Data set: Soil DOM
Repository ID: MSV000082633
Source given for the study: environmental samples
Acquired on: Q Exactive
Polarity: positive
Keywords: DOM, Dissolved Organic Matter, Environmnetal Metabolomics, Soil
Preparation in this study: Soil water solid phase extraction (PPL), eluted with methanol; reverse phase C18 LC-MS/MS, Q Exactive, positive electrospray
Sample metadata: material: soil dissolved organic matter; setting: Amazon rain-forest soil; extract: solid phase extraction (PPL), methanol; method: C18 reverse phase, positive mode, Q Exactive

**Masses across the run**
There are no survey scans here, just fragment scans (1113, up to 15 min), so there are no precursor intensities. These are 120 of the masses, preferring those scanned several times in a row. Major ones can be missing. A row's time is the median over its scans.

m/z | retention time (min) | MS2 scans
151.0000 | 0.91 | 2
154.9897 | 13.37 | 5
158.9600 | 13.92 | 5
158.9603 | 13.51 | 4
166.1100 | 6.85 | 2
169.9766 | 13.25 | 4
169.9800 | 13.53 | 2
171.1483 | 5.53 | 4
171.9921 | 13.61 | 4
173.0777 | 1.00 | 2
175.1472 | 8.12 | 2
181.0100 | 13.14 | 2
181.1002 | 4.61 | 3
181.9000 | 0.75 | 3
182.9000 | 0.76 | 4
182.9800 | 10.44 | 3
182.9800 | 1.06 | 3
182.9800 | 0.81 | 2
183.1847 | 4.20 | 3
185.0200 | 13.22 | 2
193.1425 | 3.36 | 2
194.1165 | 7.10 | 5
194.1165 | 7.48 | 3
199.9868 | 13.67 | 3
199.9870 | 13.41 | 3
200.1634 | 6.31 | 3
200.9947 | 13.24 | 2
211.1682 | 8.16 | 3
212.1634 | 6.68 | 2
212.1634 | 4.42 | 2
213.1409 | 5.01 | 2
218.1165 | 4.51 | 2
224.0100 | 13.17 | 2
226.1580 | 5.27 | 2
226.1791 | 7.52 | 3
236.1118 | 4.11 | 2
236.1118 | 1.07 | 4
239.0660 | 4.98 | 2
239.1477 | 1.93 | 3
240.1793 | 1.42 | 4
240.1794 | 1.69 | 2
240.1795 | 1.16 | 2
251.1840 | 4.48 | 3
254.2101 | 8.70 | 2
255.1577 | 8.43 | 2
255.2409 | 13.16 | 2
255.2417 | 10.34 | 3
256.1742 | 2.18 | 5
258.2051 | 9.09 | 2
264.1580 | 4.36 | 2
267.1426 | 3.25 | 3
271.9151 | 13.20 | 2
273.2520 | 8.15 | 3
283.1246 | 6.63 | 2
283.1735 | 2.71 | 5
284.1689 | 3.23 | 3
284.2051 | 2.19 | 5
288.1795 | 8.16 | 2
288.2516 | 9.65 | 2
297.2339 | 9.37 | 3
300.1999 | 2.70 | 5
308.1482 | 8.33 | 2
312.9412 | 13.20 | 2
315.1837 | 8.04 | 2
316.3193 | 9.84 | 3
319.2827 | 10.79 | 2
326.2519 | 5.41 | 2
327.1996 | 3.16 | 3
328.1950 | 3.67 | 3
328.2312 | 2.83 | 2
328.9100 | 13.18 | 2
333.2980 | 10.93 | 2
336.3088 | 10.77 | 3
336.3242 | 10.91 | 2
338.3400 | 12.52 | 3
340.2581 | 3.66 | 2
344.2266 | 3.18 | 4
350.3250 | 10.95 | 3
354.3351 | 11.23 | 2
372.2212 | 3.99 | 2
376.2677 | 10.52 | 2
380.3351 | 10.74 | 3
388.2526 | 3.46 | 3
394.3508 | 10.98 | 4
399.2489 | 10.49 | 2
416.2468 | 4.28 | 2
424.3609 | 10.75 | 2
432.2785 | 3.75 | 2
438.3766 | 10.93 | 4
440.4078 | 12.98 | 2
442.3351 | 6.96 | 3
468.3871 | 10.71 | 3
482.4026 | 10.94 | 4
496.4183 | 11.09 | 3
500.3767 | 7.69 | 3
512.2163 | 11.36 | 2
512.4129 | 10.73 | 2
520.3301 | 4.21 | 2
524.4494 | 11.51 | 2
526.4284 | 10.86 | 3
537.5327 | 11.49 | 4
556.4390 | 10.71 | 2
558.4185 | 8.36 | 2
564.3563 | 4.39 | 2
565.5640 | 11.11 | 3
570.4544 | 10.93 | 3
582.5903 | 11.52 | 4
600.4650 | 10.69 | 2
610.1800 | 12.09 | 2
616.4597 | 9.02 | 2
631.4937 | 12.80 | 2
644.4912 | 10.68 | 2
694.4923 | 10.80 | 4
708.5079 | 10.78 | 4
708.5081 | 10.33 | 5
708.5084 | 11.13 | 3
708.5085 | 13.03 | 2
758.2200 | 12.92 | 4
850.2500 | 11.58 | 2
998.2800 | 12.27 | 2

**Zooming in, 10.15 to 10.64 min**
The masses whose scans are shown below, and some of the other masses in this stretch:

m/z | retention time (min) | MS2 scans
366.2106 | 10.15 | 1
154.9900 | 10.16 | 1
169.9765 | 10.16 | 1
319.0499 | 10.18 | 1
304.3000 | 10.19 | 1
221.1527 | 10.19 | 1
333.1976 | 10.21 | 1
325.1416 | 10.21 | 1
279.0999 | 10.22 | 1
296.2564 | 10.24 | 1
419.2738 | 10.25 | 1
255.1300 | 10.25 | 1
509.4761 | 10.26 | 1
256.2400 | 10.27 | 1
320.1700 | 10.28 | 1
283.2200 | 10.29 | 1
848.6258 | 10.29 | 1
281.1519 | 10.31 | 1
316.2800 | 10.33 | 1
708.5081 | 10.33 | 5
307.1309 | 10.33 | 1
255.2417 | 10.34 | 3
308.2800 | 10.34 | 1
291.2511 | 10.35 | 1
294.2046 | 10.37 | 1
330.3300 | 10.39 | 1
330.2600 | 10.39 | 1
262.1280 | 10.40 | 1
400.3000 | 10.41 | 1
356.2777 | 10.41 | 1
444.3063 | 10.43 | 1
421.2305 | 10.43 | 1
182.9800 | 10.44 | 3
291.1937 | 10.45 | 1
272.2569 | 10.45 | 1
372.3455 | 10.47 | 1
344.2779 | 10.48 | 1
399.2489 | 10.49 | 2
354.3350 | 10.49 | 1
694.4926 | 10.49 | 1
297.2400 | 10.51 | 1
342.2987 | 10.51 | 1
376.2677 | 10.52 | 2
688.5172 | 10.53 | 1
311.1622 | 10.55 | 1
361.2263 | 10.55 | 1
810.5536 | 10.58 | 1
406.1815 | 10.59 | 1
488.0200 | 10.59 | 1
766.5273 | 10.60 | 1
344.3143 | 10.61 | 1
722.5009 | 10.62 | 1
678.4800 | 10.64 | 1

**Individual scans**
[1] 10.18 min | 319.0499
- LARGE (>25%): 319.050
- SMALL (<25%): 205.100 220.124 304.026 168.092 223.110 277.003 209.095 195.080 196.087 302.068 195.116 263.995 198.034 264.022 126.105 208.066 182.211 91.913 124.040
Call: Likely calcium adduct ion: CaC14H16N2O2Cl+. Confidence 0.53.

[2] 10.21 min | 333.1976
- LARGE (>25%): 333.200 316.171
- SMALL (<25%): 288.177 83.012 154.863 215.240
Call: [M+H]+ of C19H28N2OS; best candidate, uncertain: CC(N)c1nc(-c2cc(C(C)(C)C)c(O)c(C(C)(C)C)c2)cs1. Confidence 0.56.
Peaks:
  288.177 C18H26NS+ (CH3NO lost)
  316.171 C19H26NOS+ (NH3 lost)
  333.200 C19H29N2OS+ (precursor)
Candidates for C19H28N2OS [M+H]+, with the chance of each:
  0.56 CC(N)c1nc(-c2cc(C(C)(C)C)c(O)c(C(C)(C)C)c2)cs1
  0.44 not listed

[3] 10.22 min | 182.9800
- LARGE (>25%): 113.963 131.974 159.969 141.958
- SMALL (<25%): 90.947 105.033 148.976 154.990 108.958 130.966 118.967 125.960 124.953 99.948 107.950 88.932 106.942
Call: Likely inorganic or metal-containing ion. Confidence 0.80.

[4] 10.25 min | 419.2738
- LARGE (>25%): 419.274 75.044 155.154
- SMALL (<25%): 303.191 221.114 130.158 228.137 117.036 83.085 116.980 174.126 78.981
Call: Low-mass fragments fit 155.154 C9H19N2+, 130.158 C8H20N+, 83.085 C6H11+, 75.044 C3H7O2+. No formula scored well. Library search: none.

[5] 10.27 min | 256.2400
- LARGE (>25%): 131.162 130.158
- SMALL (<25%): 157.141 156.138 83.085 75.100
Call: No formula scored well. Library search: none.

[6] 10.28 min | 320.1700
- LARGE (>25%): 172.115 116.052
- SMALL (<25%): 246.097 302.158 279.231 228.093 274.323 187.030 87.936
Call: Tentative composition C15H30NO2S2+. Confidence 0.68.
Peaks:
  116.052 C5H10NS+
  172.115 C9H18NS+ (C6H12O2S lost)
  246.097 C11H20NOS2+ (C4H10O lost)
Candidates for C15H29NO2S2 [M+H]+, with the chance of each:
  0.12 butyl 2-(dibutylcarbamothioylsulfanyl)acetate, CCCCOC(=O)CSC(=S)N(CCCC)CCCC
  0.88 not listed

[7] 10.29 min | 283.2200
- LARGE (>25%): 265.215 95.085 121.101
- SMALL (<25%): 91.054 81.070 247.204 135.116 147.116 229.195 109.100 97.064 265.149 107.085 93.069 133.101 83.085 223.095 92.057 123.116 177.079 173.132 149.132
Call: Low-mass fragments fit 149.132 C11H17+, 135.116 C10H15+, 123.116 C9H15+, 121.101 C9H13+, 109.100 C8H13+, 107.085 C8H11+, 95.085 C7H11+, 93.069 C7H9+, 83.085 C6H11+, 81.070 C6H9+. No formula scored well. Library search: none.

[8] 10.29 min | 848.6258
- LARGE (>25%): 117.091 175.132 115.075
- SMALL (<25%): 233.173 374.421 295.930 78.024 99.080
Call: Likely CC(O)COC(C)COC(C)COC(C)COC(C)COC(C)COC(C)COC(C)COC(C)COC(C)COC(C)COC(C)COC(C)COC(C)CO (C42H86O15, [M+NH4]+). Confidence 0.77. Likely class: Organooxygen compounds.
Peaks:
  99.080 C6H11O+
  115.075 C6H11O2+
  117.091 C6H13O2+
  175.132 C9H19O3+
  233.173 C12H25O4+
Candidates for C42H86O15 [M+NH4]+, with the chance of each:
  0.77 CC(O)COC(C)COC(C)COC(C)COC(C)COC(C)COC(C)COC(C)COC(C)COC(C)COC(C)COC(C)COC(C)COC(C)CO
  0.23 not listed

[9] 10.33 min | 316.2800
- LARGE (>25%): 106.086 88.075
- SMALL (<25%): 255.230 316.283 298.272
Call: C18H38NO3+; most likely C18H37NO3 as [M+H]+. No structure assigned. Confidence 0.73.
Peaks:
  88.075 C4H10NO+
  106.086 C4H12NO2+
  255.230 C16H31O2+ (C2H7NO lost)
  316.283 C18H38NO3+ (precursor)

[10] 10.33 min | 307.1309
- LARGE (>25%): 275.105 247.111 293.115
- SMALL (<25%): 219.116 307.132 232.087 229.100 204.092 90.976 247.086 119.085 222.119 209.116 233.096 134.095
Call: Tentative composition C20H19O3+. Confidence 0.85.
Peaks:
  219.116 C17H15+ (C3H4O3 lost)
  229.100 C18H13+ (C2H6O3 lost)
  232.087 C17H12O+•
  247.111 C18H15O+ (C2H4O2 lost)
  275.105 C19H15O2+ (CH4O lost)
  293.115 C19H17O3+ (CH2 lost)
  307.132 C20H19O3+ (precursor)

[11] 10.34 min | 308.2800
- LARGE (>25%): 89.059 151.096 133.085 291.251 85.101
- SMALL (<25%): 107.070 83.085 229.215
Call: Low-mass fragments fit 151.096 C6H15O4+, 107.070 C4H11O3+, 89.059 C4H9O2+, 85.101 C6H13+. Possible markers: 89.059 (polyethylene glycol unit). No formula scored well. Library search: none.

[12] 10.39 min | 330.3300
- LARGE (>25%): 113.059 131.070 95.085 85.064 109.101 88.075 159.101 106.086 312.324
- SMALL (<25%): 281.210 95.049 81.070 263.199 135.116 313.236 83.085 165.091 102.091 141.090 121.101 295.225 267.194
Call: Low-mass fragments fit 121.101 C9H13+, 113.059 C6H9O2+, 109.101 C8H13+, 106.086 C4H12NO2+, 102.091 C5H12NO+, 95.085 C7H11+, 95.049 C6H7O+, 88.075 C4H10NO+, 85.064 C5H9O+, 83.085 C6H11+, 81.070 C6H9+. No formula scored well. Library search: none.

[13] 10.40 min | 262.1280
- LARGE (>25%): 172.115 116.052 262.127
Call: Tentative composition C12H24NOS2+. Confidence 0.68.
Peaks:
  116.052 C5H10NS+ (C7H14OS lost)
  172.115 C9H18NS+ (C3H6OS lost)
  262.127 C12H24NOS2+ (precursor)
Candidates for C12H23NOS2 [M+H]+, with the chance of each:
  0.14 CCCCN(CCCC)C(=S)SCC(C)=O (in silico)
  0.86 not listed

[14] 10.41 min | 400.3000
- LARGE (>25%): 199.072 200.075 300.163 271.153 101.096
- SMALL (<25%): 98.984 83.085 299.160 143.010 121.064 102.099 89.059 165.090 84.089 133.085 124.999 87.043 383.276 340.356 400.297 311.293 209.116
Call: Low-mass fragments fit 133.085 C6H13O3+, 121.064 C8H9O+, 101.096 C6H13O+, 89.059 C4H9O2+, 87.043 C4H7O2+, 83.085 C6H11+. No formula scored well. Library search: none.

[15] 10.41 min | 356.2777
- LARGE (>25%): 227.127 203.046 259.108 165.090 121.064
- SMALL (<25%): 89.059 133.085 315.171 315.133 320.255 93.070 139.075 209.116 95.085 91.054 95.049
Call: [M+NH4]+ of C20H34O4; best candidate, uncertain: CC(C)(C)CC(C)(C)c1ccc(OCCOCCOCCO)cc1. Confidence 0.52.
Peaks:
  93.070 C7H9+
  121.064 C8H9O+
  139.075 C8H11O2+
  165.090 C10H13O2+
  227.127 C12H19O4+ (C8H19N lost)
Candidates for C20H34O4 [M+NH4]+, with the chance of each:
  0.52 CC(C)(C)CC(C)(C)c1ccc(OCCOCCOCCO)cc1
  0.07 2-[2-[2-(2,6-ditert-butylphenoxy)ethoxy]ethoxy]ethanol, CC(C)(C)c1cccc(C(C)(C)C)c1OCCOCCOCCO
  0.41 not listed

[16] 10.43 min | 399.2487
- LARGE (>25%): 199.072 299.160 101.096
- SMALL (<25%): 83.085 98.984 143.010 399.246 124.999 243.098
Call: Putatively Tri(butoxyethyl)phosphate (C18H39O7P, [M+H]+): CCCCOCCOP(=O)(OCCOCCCC)OCCOCCCC Stereochemistry is not determined. Compound class: Organic phosphoric acids and derivatives.
Peaks:
  83.085 C6H11+
  98.984 H4O4P+
  101.096 C6H13O+ (*CCOCCCC)
  124.999 C2H6O4P+
  143.010 C2H8O5P+
  199.072 C6H16O5P+
  243.098 C8H20O6P+ (C10H20O lost)
  299.160 C12H28O6P+ (*OP(=O)(OCCOCCCC)OCCOCCCC)
  399.246 C18H40O7P+ (precursor)

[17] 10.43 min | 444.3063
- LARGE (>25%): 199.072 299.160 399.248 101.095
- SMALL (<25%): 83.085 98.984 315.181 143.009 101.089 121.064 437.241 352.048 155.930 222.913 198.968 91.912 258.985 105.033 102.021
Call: C20H47NO7P+; most likely C20H43O7P as [M+NH4]+. No structure assigned. Confidence 0.83.
Peaks:
  83.085 C6H11+
  98.984 H4O4P+
  101.095 C6H13O+
  121.064 C8H9O+
  143.009 C2H8O5P+
  199.072 C6H16O5P+
  299.160 C12H28O6P+ (C8H19NO lost)
  399.248 C18H40O7P+ (C2H7N lost)
Candidates for C20H43O7P [M+NH4]+, with the chance of each:
  0.10 CCCCCCOCCOP(=O)(OCCOCCCC)OCCOCCCC (in silico)
  0.90 not listed

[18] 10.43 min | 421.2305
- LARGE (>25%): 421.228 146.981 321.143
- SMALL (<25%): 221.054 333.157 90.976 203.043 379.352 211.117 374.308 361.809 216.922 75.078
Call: Appears at about the same time as scan 16, and together they fit one molecule, C18H39O7P, as [M+H]+ there and [M+Na]+ here. Going by this scan only: Tentative formulas, best first: C18H39NaO7P+ 0.86. If right, neutral C18H39O7P, [M+Na]+. Under C18H39NaO7P+: assigned product ions: 321.143 C12H27NaO6P+, 221.054 C6H15NaO5P+, 203.043 C6H13NaO4P+, 146.981 C2H5NaO4P+. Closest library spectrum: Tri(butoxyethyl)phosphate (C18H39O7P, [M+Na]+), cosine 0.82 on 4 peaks; too weak to name it.

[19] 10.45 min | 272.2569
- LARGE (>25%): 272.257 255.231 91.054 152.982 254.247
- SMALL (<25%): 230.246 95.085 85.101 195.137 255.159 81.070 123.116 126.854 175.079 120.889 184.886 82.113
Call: Likely Myristoyl Ethanolamide, CCCCCCCCCCCCCC(=O)NCCO or a close isomer (C16H33NO2, [M+H]+). Confidence 0.74.
Peaks:
  81.070 C6H9+
  85.101 C6H13+ (C10H21NO2 lost)
  91.054 C7H7+
  95.085 C7H11+
  123.116 C9H15+
  230.246 C14H32NO+ (C2H2O lost)
  254.247 C16H32NO+ (H2O lost)
  255.231 C16H31O2+ (NH3 lost)
  272.257 C16H34NO2+ (precursor)
Candidates for C16H33NO2 [M+H]+, with the chance of each:
  0.38 Myristoyl Ethanolamide, CCCCCCCCCCCCCC(=O)NCCO
  0.62 not listed

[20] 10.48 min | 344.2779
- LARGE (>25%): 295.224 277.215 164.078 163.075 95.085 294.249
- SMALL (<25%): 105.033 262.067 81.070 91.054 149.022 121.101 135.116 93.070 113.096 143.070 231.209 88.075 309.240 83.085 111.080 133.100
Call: C19H38NO4+; most likely C19H34O4 as [M+NH4]+. No structure assigned.

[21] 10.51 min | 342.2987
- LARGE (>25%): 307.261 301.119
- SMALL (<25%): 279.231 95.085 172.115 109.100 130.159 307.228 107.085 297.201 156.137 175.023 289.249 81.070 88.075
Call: C20H40NO3+; most likely C20H36O3 as [M+NH4]+. No structure assigned. Confidence 0.84.
Peaks:
  81.070 C6H9+
  95.085 C7H11+
  107.085 C8H11+
  109.100 C8H13+
  156.137 C9H18NO+ (C11H22O2 lost)
  279.231 C18H31O2+
  307.261 C20H35O2+ (H2O + NH3 lost)

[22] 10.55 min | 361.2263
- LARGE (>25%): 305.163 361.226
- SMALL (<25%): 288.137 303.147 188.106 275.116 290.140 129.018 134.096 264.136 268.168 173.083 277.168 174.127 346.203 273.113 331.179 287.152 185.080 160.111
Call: Tentative formulas, best first: C24H29N2O+ 0.34. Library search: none.

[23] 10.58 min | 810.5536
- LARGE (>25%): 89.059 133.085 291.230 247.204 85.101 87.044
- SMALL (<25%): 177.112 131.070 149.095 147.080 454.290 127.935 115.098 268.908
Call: Tentatively CCCCCCCCCc1ccc(OCCOCCOCCOCCOCCOCCOCCOCCOCCOCCOCCOCCOCCO)cc1 or a related isomer (C41H76O14, [M+NH4]+). Confidence 0.52.
Peaks:
  85.101 C6H13+
  87.044 C4H7O2+
  89.059 C4H9O2+
  131.070 C6H11O3+
  133.085 C6H13O3+
  147.080 C10H11O+
  149.095 C10H13O+
  177.112 C8H17O4+
  247.204 C17H27O+
  291.230 C19H31O2+
Candidates for C41H76O14 [M+NH4]+, with the chance of each:
  0.23 CCCCCCCCCc1ccc(OCCOCCOCCOCCOCCOCCOCCOCCOCCOCCOCCOCCOCCO)cc1
  0.05 CCCCCCC(C)(C)c1ccc(OCCOCCOCCOCCOCCOCCOCCOCCOCCOCCOCCOCCOCCO)cc1
  0.05 CCC(C)CCC(CC)c1ccc(OCCOCCOCCOCCOCCOCCOCCOCCOCCOCCOCCOCCOCCO)cc1
  0.03 CCCCCC(C)(CC)c1ccc(OCCOCCOCCOCCOCCOCCOCCOCCOCCOCCOCCOCCOCCO)cc1
  0.64 not listed

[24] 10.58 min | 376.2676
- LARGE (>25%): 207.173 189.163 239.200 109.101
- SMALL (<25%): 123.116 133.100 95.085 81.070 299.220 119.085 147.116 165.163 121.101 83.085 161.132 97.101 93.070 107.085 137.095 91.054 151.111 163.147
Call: C19H38NO6+; most likely C19H34O6 as [M+NH4]+. No structure assigned. Confidence 0.99. Likely class: Fatty Acyls.
Peaks:
  81.070 C6H9+
  83.085 C6H11+
  91.054 C7H7+
  93.070 C7H9+
  95.085 C7H11+
  97.101 C7H13+
  107.085 C8H11+
  109.101 C8H13+
  119.085 C9H11+
  121.101 C9H13+
  123.116 C9H15+
  133.100 C10H13+
  137.095 C9H13O+
  147.116 C11H15+
  151.111 C10H15O+
  161.132 C12H17+
  163.147 C12H19+
  165.163 C12H21+
  189.163 C14H21+
  239.200 C15H27O2+ (C4H11NO4 lost)
  299.220 C17H31O4+ (C2H7NO2 lost)

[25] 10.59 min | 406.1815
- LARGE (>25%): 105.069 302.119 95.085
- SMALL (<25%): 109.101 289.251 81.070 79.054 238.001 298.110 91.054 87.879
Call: Tentative formulas, best first: C19H29NNaO7+ 0.58; C25H28NO2S+ 0.39. If right, neutral C19H29NO7, [M+Na]+. Under C19H29NNaO7+: fragment formulas: 302.119 C11H21NNaO7+, 109.101 C8H13+, 105.069 C8H9+, 95.085 C7H11+, 91.054 C7H7+, 81.070 C6H9+, 79.054 C6H7+. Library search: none.

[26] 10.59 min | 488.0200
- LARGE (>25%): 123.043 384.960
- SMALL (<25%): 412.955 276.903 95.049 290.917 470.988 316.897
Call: Low-mass fragments fit 123.043 C7H7O2+, 95.049 C6H7O+. No formula scored well. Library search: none.

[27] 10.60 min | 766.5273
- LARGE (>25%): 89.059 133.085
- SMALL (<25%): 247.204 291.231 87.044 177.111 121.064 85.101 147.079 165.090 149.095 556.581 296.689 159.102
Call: Tentatively CCCCCCCCCc1ccc(OCCOCCOCCOCCOCCOCCOCCOCCOCCOCCOCCOCCO)cc1 or a related isomer (C39H72O13, [M+NH4]+). Confidence 0.52.
Peaks:
  85.101 C6H13+
  87.044 C4H7O2+
  89.059 C4H9O2+
  121.064 C8H9O+
  133.085 C6H13O3+
  147.079 C10H11O+
  149.095 C10H13O+
  165.090 C10H13O2+
  177.111 C8H17O4+
  247.204 C17H27O+
  291.231 C19H31O2+
Candidates for C39H72O13 [M+NH4]+, with the chance of each:
  0.33 CCCCCCCCCc1ccc(OCCOCCOCCOCCOCCOCCOCCOCCOCCOCCOCCOCCO)cc1
  0.04 CCCCCCC(C)(C)c1ccc(OCCOCCOCCOCCOCCOCCOCCOCCOCCOCCOCCOCCO)cc1
  0.63 not listed

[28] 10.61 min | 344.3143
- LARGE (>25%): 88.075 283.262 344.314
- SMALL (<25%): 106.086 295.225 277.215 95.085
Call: Tentatively N,N-bis(2-hydroxyethyl)hexadecanamide, CCCCCCCCCCCCCCCC(=O)N(CCO)CCO or a related isomer (C20H41NO3, [M+H]+). Confidence 0.64. Likely class: Fatty Acyls.
Peaks:
  88.075 C4H10NO+
  106.086 C4H12NO2+
  283.262 C18H35O2+ (C2H7NO lost)
  344.314 C20H42NO3+ (precursor)

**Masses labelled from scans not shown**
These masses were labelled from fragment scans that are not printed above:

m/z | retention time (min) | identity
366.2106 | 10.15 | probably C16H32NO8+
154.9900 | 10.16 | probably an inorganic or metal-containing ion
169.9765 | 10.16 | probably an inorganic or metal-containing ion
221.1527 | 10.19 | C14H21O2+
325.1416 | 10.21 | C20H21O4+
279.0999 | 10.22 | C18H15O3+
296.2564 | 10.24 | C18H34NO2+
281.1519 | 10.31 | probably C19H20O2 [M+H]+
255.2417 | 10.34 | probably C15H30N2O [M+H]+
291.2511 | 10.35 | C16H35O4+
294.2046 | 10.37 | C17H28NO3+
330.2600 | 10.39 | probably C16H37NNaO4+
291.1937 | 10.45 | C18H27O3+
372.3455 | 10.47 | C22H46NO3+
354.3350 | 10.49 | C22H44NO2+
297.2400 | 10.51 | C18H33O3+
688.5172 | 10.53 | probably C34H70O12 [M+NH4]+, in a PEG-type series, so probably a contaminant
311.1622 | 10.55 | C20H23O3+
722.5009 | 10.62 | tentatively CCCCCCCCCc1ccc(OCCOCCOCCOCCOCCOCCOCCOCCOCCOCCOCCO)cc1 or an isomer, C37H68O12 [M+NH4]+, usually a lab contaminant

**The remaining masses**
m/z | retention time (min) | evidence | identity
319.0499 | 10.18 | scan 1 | probably a calcium adduct ion
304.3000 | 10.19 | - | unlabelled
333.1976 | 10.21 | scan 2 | tentatively CC(N)c1nc(-c2cc(C(C)(C)C)c(O)c(C(C)(C)C)c2)cs1, C19H28N2OS [M+H]+
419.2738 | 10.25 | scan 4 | unlabelled
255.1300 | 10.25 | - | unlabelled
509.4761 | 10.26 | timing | probably [2M+H]+ of the molecule that gives 255.2417 (C15H30N2O)
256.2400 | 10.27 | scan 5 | unlabelled
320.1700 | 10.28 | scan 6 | tentatively C15H30NO2S2+
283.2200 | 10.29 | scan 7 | unlabelled
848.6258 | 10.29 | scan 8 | likely CC(O)COC(C)COC(C)COC(C)COC(C)COC(C)COC(C)COC(C)COC(C)COC(C)COC(C)COC(C)COC(C)COC(C)CO, C42H86O15 [M+NH4]+, usually a lab contaminant
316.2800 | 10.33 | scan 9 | probably C18H37NO3 [M+H]+
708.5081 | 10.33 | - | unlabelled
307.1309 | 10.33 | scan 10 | tentatively C20H19O3+
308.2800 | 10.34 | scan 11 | unlabelled
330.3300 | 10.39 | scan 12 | unlabelled
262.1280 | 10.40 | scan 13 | tentatively C12H24NOS2+
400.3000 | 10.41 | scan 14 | unlabelled
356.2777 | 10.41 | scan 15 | tentatively CC(C)(C)CC(C)(C)c1ccc(OCCOCCOCCO)cc1, C20H34O4 [M+NH4]+, usually a lab contaminant
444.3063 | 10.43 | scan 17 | probably C20H43O7P [M+NH4]+
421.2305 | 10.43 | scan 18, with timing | probably [M+Na]+ of the molecule that gives 399.2489 (putatively Tri(butoxyethyl)phosphate), usually a lab contaminant
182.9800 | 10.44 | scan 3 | probably an inorganic or metal-containing ion
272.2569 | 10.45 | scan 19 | likely Myristoyl Ethanolamide or an isomer, C16H33NO2 [M+H]+
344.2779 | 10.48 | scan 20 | probably C19H34O4 [M+NH4]+
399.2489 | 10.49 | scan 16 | putatively Tri(butoxyethyl)phosphate, C18H39O7P [M+H]+, usually a lab contaminant
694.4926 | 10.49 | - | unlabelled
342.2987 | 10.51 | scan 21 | probably C20H36O3 [M+NH4]+
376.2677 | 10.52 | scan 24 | probably C19H34O6 [M+NH4]+
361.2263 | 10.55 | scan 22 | unlabelled
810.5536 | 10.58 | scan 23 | tentatively CCCCCCCCCc1ccc(OCCOCCOCCOCCOCCOCCOCCOCCOCCOCCOCCOCCOCCO)cc1 or an isomer, C41H76O14 [M+NH4]+, usually a lab contaminant
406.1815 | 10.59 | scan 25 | unlabelled
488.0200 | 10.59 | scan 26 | unlabelled
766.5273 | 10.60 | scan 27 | tentatively CCCCCCCCCc1ccc(OCCOCCOCCOCCOCCOCCOCCOCCOCCOCCOCCOCCO)cc1 or an isomer, C39H72O13 [M+NH4]+, usually a lab contaminant
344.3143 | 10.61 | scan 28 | tentatively N,N-bis(2-hydroxyethyl)hexadecanamide or an isomer, C20H41NO3 [M+H]+, usually a lab contaminant
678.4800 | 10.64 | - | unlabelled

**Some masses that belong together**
- At 10.34 min, 2 masses probably come from one molecule, C15H30N2O: 255.2417 [M+H]+ and 509.4761 [2M+H]+.
- At 10.49 min, 2 masses probably come from one molecule, putatively Tri(butoxyethyl)phosphate (C18H39O7P), usually a lab contaminant: 399.2489 [M+H]+ and 421.2305 [M+Na]+.